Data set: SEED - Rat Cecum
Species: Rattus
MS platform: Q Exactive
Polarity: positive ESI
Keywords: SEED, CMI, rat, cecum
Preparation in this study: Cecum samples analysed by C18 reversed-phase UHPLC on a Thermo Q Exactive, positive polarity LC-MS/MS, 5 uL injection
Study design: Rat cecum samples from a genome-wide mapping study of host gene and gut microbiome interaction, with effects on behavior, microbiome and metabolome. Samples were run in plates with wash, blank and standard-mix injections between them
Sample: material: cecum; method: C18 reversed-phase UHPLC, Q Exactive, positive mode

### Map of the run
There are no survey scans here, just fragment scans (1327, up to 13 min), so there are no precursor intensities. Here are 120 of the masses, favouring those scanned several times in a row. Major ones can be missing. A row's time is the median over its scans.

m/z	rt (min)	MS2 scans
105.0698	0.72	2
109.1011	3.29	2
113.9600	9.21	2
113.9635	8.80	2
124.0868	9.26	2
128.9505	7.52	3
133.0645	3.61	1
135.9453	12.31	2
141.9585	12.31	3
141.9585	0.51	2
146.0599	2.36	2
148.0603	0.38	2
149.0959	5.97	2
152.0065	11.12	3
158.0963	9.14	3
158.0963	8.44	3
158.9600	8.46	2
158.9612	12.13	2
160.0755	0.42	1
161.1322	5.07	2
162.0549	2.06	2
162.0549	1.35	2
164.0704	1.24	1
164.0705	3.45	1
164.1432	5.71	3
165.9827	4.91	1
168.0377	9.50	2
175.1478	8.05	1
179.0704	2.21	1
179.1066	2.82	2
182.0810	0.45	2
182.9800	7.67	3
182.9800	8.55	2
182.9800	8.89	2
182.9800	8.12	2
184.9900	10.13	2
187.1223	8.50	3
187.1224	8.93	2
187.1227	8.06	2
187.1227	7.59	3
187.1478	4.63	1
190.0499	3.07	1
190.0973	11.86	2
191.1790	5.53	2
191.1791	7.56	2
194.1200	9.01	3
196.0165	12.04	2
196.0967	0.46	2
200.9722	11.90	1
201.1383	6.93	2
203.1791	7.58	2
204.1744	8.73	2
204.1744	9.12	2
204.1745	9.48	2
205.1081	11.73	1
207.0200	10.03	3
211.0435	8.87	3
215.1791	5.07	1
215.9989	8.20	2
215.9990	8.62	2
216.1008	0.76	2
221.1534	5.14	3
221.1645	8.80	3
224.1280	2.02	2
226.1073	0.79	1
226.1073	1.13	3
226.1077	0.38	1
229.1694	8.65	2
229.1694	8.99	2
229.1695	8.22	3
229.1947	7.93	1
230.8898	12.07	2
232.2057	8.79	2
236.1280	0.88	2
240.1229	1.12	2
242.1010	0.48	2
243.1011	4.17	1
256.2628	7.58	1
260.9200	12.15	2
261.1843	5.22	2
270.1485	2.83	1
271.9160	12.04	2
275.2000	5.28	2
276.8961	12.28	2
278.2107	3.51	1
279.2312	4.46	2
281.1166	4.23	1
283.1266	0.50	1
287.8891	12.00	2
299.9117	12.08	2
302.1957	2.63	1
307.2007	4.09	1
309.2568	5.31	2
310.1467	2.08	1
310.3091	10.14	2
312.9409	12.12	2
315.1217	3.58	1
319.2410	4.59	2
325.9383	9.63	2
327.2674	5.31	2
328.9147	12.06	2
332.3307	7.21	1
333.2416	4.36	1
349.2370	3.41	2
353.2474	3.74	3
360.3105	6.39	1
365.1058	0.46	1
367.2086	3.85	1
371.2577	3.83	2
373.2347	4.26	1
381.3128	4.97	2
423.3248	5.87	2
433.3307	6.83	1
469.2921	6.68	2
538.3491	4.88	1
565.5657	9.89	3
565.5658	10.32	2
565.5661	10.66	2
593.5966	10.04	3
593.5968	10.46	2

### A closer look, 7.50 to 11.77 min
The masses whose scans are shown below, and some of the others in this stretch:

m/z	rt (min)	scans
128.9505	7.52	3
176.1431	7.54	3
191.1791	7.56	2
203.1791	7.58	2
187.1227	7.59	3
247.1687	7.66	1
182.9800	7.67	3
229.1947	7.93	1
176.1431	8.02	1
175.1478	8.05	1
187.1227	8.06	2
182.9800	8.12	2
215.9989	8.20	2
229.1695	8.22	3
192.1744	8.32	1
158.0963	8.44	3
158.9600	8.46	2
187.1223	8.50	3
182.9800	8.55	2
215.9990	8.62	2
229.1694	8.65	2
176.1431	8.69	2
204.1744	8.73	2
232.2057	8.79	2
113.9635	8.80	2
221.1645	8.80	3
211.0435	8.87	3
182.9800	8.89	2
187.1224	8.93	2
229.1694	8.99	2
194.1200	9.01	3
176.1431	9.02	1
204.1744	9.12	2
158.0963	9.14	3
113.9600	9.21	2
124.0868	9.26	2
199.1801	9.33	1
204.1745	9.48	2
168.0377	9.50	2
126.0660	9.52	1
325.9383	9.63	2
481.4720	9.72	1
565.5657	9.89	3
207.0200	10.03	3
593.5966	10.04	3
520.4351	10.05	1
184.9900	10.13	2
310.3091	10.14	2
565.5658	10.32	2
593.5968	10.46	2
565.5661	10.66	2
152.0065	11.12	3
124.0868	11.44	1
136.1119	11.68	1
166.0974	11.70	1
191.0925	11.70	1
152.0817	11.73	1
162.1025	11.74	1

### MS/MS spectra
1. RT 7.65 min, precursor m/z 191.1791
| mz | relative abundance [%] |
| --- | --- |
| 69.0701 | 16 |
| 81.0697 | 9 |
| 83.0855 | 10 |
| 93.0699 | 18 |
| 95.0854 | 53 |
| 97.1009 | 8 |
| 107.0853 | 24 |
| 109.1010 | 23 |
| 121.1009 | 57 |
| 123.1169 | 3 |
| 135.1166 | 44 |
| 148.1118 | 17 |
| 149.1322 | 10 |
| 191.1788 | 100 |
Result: Composition C14H23+; not identified further. (p = 1.00).
Annotated peaks:
  191.1788 C14H23+ (precursor)
  149.1322 C11H17+ (C3H6 lost)
  135.1166 C10H15+ (C4H8 lost)
  123.1169 C9H15+ (C5H8 lost)
  121.1009 C9H13+ (C5H10 lost)
  109.1010 C8H13+ (C6H10 lost)
  107.0853 C8H11+ (C6H12 lost)
  97.1009 C7H13+ (C7H10 lost)
  95.0854 C7H11+ (C7H12 lost)
  93.0699 C7H9+ (C7H14 lost)
  83.0855 C6H11+ (C8H12 lost)
  81.0697 C6H9+ (C8H14 lost)
  69.0701 C5H9+ (C9H14 lost)

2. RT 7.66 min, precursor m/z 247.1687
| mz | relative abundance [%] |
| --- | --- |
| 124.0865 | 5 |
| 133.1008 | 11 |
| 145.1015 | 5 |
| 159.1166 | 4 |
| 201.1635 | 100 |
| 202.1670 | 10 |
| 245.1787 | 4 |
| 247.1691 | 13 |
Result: Composition C16H23O2+; not identified further. (p = 1.00).
Annotated peaks:
  247.1691 C16H23O2+ (precursor)
  201.1635 C15H21+ (CH2O2 lost)
  145.1015 C11H13+ (C5H10O2 lost)
  133.1008 C10H13+ (C6H10O2 lost)

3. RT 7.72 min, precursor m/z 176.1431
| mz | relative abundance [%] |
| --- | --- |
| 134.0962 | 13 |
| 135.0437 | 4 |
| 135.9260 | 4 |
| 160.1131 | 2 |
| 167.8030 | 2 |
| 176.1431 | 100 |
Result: Composition C12H18N+; not identified further. (p = 0.98).
Annotated peaks:
  176.1431 C12H18N+ (precursor)
  134.0962 C9H12N+ (C3H6 lost)

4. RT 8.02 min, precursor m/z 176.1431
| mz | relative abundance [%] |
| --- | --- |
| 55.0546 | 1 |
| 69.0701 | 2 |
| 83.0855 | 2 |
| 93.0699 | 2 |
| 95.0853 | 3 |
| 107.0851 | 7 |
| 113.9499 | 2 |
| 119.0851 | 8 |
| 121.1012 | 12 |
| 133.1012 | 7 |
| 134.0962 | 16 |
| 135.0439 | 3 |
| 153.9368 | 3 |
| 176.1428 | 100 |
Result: Composition C12H18N+; not identified further. (p = 0.99).
Annotated peaks:
  176.1428 C12H18N+ (precursor)
  134.0962 C9H12N+ (C3H6 lost)
  133.1012 C10H13+ (C2H5N lost)
  121.1012 C9H13+ (C3H5N lost)
  119.0851 C9H11+ (C3H7N lost)
  107.0851 C8H11+ (C4H7N lost)
  95.0853 C7H11+ (C5H7N lost)
  93.0699 C7H9+ (C5H9N lost)
  83.0855 C6H11+ (C6H7N lost)
  69.0701 C5H9+ (C7H9N lost)
  55.0546 C4H7+ (C8H11N lost)

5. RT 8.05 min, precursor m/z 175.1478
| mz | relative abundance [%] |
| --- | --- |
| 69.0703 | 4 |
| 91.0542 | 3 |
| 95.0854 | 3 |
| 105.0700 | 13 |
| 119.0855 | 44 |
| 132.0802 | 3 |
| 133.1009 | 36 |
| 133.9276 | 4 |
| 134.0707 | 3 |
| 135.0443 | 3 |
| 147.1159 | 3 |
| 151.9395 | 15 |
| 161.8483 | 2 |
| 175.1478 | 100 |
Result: Composition C13H19+; not identified further. (p = 1.00).
Chance of each structure for C13H20O [M+H-H2O]+:
  2,5,5-trimethyl-1,3,6,7-tetrahydronaphthalen-2-ol, CC1(O)CC=C2C(=CCCC2(C)C)C1 12%
  CC1=CC2=CC(O)CC(C)(C)C2CC1 (in silico) 3%
  something else 85%
Annotated peaks:
  175.1478 C13H19+ (precursor)
  147.1159 C11H15+ (C2H4 lost)
  133.1009 C10H13+ (C3H6 lost)
  119.0855 C9H11+ (C4H8 lost)
  105.0700 C8H9+ (C5H10 lost)
  95.0854 C7H11+ (C6H8 lost)
  91.0542 C7H7+ (C6H12 lost)
  69.0703 C5H9+ (C8H10 lost)

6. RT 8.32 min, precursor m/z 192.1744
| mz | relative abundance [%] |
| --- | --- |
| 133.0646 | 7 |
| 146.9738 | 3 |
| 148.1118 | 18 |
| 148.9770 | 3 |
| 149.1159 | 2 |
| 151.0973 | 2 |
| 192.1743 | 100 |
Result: Composition C13H22N+; not identified further. (p = 0.96).
Annotated peaks:
  192.1743 C13H22N+ (precursor)
  148.1118 C10H14N+ (C3H8 lost)

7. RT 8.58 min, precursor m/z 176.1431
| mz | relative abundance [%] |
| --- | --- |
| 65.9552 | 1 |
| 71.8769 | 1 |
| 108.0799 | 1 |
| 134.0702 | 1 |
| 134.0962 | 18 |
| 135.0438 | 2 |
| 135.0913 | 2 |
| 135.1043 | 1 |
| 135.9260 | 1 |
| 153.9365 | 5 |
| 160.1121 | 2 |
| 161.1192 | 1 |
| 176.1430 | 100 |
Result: Composition C12H18N+; not identified further. (p = 1.00).
Annotated peaks:
  176.1430 C12H18N+ (precursor)
  160.1121 C11H14N+ (CH4 lost)
  134.0962 C9H12N+ (C3H6 lost)
  108.0799 C7H10N+ (C5H8 lost)

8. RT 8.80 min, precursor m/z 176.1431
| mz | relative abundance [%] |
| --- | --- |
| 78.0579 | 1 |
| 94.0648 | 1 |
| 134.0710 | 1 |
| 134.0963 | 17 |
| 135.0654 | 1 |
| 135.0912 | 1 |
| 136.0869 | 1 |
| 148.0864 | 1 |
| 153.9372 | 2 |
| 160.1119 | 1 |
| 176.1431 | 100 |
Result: Composition C12H18N+; not identified further. (p = 1.00).
Annotated peaks:
  176.1431 C12H18N+ (precursor)
  160.1119 C11H14N+ (CH4 lost)
  134.0963 C9H12N+ (C3H6 lost)
  94.0648 C6H8N+ (C6H10 lost)

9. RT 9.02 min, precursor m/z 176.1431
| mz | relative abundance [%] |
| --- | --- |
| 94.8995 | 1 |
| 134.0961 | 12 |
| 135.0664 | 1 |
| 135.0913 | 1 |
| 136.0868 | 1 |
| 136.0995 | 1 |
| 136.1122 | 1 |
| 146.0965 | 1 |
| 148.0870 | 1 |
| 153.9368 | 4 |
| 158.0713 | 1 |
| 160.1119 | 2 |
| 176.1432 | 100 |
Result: Composition C12H18N+; not identified further. (p = 1.00).
Annotated peaks:
  176.1432 C12H18N+ (precursor)
  160.1119 C11H14N+ (CH4 lost)
  146.0965 C10H12N+ (C2H6 lost)
  136.1122 C9H14N+ (C3H4 lost)
  134.0961 C9H12N+ (C3H6 lost)

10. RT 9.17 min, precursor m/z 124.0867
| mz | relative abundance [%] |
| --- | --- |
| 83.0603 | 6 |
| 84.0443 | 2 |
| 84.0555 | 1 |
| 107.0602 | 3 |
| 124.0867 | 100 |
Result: Composition C6H10N3+; not identified further. (p = 1.00).
Annotated peaks:
  124.0867 C6H10N3+ (precursor)
  107.0602 C6H7N2+ (NH3 lost)
  84.0555 C3H6N3+ (C3H4 lost)
  83.0603 C4H7N2+ (C2H3N lost)

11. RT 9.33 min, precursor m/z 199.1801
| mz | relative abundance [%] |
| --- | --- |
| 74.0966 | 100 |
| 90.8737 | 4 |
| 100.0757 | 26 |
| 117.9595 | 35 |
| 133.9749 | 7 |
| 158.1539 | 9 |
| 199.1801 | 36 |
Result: Ion C11H23N2O+, likely [M+H]+ of C11H22N2O; structure open. (p = 0.99).
Chance of each structure for C11H22N2O [M+H]+:
  3-cyclohexyl-1,1-diethylurea, CCN(CC)C(=O)NC1CCCCC1 35%
  something else 65%
Annotated peaks:
  199.1801 C11H23N2O+ (precursor)
  158.1539 C9H20NO+ (C2H3N lost)
  100.0757 C5H10NO+ (C6H13N lost)
  74.0966 C4H12N+ (C7H11NO lost)

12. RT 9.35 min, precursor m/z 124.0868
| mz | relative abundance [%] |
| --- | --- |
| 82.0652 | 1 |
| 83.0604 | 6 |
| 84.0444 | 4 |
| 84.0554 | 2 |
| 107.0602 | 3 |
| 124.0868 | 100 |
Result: Composition C6H10N3+; not identified further. (p = 1.00).
Annotated peaks:
  124.0868 C6H10N3+ (precursor)
  107.0602 C6H7N2+ (NH3 lost)
  84.0554 C3H6N3+ (C3H4 lost)
  83.0604 C4H7N2+ (C2H3N lost)
  82.0652 C5H8N+ (CH2N2 lost)

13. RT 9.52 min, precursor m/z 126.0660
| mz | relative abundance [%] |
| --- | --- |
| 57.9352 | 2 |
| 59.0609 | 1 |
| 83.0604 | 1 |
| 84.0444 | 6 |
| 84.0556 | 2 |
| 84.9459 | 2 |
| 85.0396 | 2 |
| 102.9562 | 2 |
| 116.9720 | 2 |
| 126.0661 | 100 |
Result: Composition C5H8N3O+; not identified further. (p = 1.00).
Annotated peaks:
  126.0661 C5H8N3O+ (precursor)
  85.0396 C3H5N2O+ (C2H3N lost)
  84.0556 C3H6N3+ (C2H2O lost)
  84.0444 C4H6NO+ (CH2N2 lost)
  83.0604 C4H7N2+ (HNCO lost)
  59.0609 C2H7N2+ (C3HNO lost)

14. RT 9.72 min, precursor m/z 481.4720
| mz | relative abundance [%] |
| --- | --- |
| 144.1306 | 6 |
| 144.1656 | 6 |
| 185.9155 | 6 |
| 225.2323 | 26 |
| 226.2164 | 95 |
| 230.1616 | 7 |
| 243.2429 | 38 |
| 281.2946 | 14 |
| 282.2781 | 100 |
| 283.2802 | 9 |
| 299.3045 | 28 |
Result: Ion C30H61N2O2+, likely [M+H]+ of C30H60N2O2; structure open. (p = 0.96).
Chance of each structure for C30H60N2O2 [M+H]+:
  CCCCCCCCCCCCCCCC(=O)NCCNC(=O)CCCCCCCCCCC (in silico) 18%
  something else 82%
Annotated peaks:
  299.3045 C18H39N2O+ (C12H22O lost)
  282.2781 C18H36NO+ (C12H25NO lost)
  281.2946 C18H37N2+
  243.2429 C14H31N2O+
  226.2164 C14H28NO+
  225.2323 C14H29N2+

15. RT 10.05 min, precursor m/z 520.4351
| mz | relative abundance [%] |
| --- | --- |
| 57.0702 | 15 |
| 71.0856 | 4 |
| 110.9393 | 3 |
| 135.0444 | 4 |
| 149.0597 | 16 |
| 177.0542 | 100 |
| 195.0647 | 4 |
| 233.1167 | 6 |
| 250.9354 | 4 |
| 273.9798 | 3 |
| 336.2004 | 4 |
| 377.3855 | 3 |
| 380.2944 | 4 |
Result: Ion C32H58NO4+, likely [M+NH4]+ of C32H54O4; structure open. (p = 0.98).
Annotated peaks:
  233.1167 C14H17O3+
  195.0647 C10H11O4+
  177.0542 C10H9O3+
  149.0597 C9H9O2+
  135.0444 C8H7O2+
  71.0856 C5H11+
  57.0702 C4H9+

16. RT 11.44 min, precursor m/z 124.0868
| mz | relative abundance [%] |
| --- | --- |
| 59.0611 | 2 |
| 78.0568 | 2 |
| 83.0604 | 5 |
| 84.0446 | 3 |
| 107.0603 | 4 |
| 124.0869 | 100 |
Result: Composition C6H10N3+; not identified further. (p = 1.00).
Annotated peaks:
  124.0869 C6H10N3+ (precursor)
  107.0603 C6H7N2+ (NH3 lost)
  83.0604 C4H7N2+ (C2H3N lost)
  59.0611 C2H7N2+ (C4H3N lost)

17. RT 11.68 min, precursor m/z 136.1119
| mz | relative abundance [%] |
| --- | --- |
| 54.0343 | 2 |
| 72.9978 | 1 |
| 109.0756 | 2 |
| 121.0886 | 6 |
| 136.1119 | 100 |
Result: Composition C9H14N+; not identified further. (p = 1.00).
Annotated peaks:
  136.1119 C9H14N+ (precursor)
  121.0886 C8H11N+•
  54.0343 C3H4N+ (C6H10 lost)

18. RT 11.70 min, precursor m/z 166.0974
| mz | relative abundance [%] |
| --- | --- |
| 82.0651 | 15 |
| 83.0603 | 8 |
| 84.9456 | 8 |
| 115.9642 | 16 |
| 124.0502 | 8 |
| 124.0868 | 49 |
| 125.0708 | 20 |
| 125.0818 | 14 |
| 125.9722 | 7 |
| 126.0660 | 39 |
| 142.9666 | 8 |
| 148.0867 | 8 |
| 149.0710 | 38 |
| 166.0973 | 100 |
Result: Composition C8H12N3O+; not identified further. (p = 1.00).
Annotated peaks:
  166.0973 C8H12N3O+ (precursor)
  149.0710 C8H9N2O+ (NH3 lost)
  148.0867 C8H10N3+ (H2O lost)
  126.0660 C5H8N3O+ (C3H4 lost)
  125.0708 C6H9N2O+ (C2H3N lost)
  124.0868 C6H10N3+ (C2H2O lost)
  124.0502 C5H6N3O+ (C3H6 lost)
  83.0603 C4H7N2+ (C4H5NO lost)
  82.0651 C5H8N+ (C3H4N2O lost)

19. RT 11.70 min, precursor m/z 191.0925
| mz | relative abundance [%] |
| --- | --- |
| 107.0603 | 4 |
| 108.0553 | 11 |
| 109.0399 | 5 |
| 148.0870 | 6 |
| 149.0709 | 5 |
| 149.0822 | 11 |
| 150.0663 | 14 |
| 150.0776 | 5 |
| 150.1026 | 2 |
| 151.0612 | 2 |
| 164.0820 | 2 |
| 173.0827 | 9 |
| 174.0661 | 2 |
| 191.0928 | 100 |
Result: Composition C9H11N4O+; not identified further. (p = 1.00).
Annotated peaks:
  191.0928 C9H11N4O+ (precursor)
  174.0661 C9H8N3O+ (NH3 lost)
  173.0827 C9H9N4+ (H2O lost)
  164.0820 C8H10N3O+ (HCN lost)
  151.0612 C6H7N4O+ (C3H4 lost)
  150.0663 C7H8N3O+ (C2H3N lost)
  149.0822 C7H9N4+ (C2H2O lost)
  149.0709 C8H9N2O+ (CH2N2 lost)
  148.0870 C8H10N3+ (HNCO lost)
  109.0399 C5H5N2O+ (C4H6N2 lost)
  108.0553 C5H6N3+ (C4H5NO lost)
  107.0603 C6H7N2+ (C3H4N2O lost)

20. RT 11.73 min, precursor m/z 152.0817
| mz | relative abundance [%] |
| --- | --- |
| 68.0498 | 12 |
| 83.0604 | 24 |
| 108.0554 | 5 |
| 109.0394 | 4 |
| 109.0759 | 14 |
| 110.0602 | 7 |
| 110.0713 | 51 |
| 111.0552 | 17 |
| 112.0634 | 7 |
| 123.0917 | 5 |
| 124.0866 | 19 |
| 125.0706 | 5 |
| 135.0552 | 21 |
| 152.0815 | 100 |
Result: Composition C7H10N3O+; not identified further. (p = 1.00).
Annotated peaks:
  152.0815 C7H10N3O+ (precursor)
  135.0552 C7H7N2O+ (NH3 lost)
  125.0706 C6H9N2O+ (HCN lost)
  124.0866 C6H10N3+ (CO lost)
  111.0552 C5H7N2O+ (C2H3N lost)
  110.0713 C5H8N3+ (C2H2O lost)
  110.0602 C6H8NO+ (CH2N2 lost)
  109.0759 C6H9N2+ (HNCO lost)
  109.0394 C5H5N2O+ (C2H5N lost)
  108.0554 C5H6N3+ (C2H4O lost)
  83.0604 C4H7N2+ (C3H3NO lost)
  68.0498 C4H6N+ (C3H4N2O lost)

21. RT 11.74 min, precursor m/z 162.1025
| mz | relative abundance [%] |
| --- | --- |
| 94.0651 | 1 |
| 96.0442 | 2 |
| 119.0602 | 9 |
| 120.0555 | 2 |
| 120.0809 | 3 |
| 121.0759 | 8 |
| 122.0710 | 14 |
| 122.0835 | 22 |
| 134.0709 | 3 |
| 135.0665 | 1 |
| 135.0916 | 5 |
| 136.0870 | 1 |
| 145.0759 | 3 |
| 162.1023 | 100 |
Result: Composition C9H12N3+; not identified further. (p = 1.00).
Annotated peaks:
  162.1023 C9H12N3+ (precursor)
  145.0759 C9H9N2+ (NH3 lost)
  136.0870 C7H10N3+ (C2H2 lost)
  135.0916 C8H11N2+ (HCN lost)
  134.0709 C7H8N3+ (C2H4 lost)
  122.0835 C7H10N2+•
  122.0710 C6H8N3+ (C3H4 lost)
  121.0759 C7H9N2+ (C2H3N lost)
  120.0809 C8H10N+ (CH2N2 lost)
  120.0555 C6H6N3+ (C3H6 lost)
  119.0602 C7H7N2+ (C2H5N lost)
  94.0651 C6H8N+ (C3H4N2 lost)

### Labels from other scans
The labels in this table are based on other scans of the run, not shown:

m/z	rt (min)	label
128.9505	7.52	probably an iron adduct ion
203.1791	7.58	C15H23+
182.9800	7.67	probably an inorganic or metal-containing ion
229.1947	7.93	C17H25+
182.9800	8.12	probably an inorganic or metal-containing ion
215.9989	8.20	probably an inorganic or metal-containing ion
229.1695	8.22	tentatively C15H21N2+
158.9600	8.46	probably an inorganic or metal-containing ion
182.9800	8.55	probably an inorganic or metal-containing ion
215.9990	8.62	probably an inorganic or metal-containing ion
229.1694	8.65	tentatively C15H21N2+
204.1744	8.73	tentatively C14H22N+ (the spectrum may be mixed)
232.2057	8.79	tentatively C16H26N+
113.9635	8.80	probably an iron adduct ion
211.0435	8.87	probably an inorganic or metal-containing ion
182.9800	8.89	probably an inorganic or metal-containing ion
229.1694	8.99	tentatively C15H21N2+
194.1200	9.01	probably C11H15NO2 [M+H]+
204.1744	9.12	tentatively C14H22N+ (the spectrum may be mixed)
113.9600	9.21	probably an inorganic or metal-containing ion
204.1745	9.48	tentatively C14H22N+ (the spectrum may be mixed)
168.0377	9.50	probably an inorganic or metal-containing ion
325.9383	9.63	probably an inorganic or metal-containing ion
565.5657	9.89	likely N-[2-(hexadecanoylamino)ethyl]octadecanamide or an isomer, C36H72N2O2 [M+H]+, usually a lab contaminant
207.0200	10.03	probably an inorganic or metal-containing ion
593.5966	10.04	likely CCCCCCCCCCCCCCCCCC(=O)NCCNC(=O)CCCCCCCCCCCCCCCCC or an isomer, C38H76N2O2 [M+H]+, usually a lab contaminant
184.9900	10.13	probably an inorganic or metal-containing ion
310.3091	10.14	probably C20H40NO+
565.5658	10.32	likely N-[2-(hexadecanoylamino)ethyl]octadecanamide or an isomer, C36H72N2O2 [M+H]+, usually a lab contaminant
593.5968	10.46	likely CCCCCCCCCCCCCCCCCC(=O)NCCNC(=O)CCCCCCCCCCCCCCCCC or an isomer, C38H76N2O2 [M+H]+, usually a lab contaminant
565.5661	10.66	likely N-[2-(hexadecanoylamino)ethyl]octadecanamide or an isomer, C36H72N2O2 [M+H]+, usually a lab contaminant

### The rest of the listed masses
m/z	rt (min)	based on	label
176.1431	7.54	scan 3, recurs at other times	C12H18N+ (perhaps background, or a peak's tail)
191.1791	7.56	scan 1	C14H23+
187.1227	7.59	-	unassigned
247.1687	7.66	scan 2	C16H23O2+
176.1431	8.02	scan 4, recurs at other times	C12H18N+ (perhaps background, or a peak's tail)
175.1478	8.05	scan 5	C13H19+
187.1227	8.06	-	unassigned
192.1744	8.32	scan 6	C13H22N+
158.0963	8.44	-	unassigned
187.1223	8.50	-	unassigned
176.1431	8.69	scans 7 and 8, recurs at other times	C12H18N+ (perhaps background, or a peak's tail)
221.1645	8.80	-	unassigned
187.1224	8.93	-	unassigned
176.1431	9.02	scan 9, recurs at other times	C12H18N+ (perhaps background, or a peak's tail)
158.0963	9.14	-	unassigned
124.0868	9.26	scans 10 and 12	C6H10N3+
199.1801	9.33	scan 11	probably C11H22N2O [M+H]+
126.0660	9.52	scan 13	C5H8N3O+
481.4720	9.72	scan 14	probably C30H60N2O2 [M+H]+
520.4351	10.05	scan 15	probably C32H54O4 [M+NH4]+
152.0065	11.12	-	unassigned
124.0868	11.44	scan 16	C6H10N3+
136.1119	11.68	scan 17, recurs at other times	C9H14N+ (perhaps background, or a peak's tail)
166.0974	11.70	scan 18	C8H12N3O+
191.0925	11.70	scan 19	C9H11N4O+
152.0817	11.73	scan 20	C7H10N3O+
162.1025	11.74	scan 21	C9H12N3+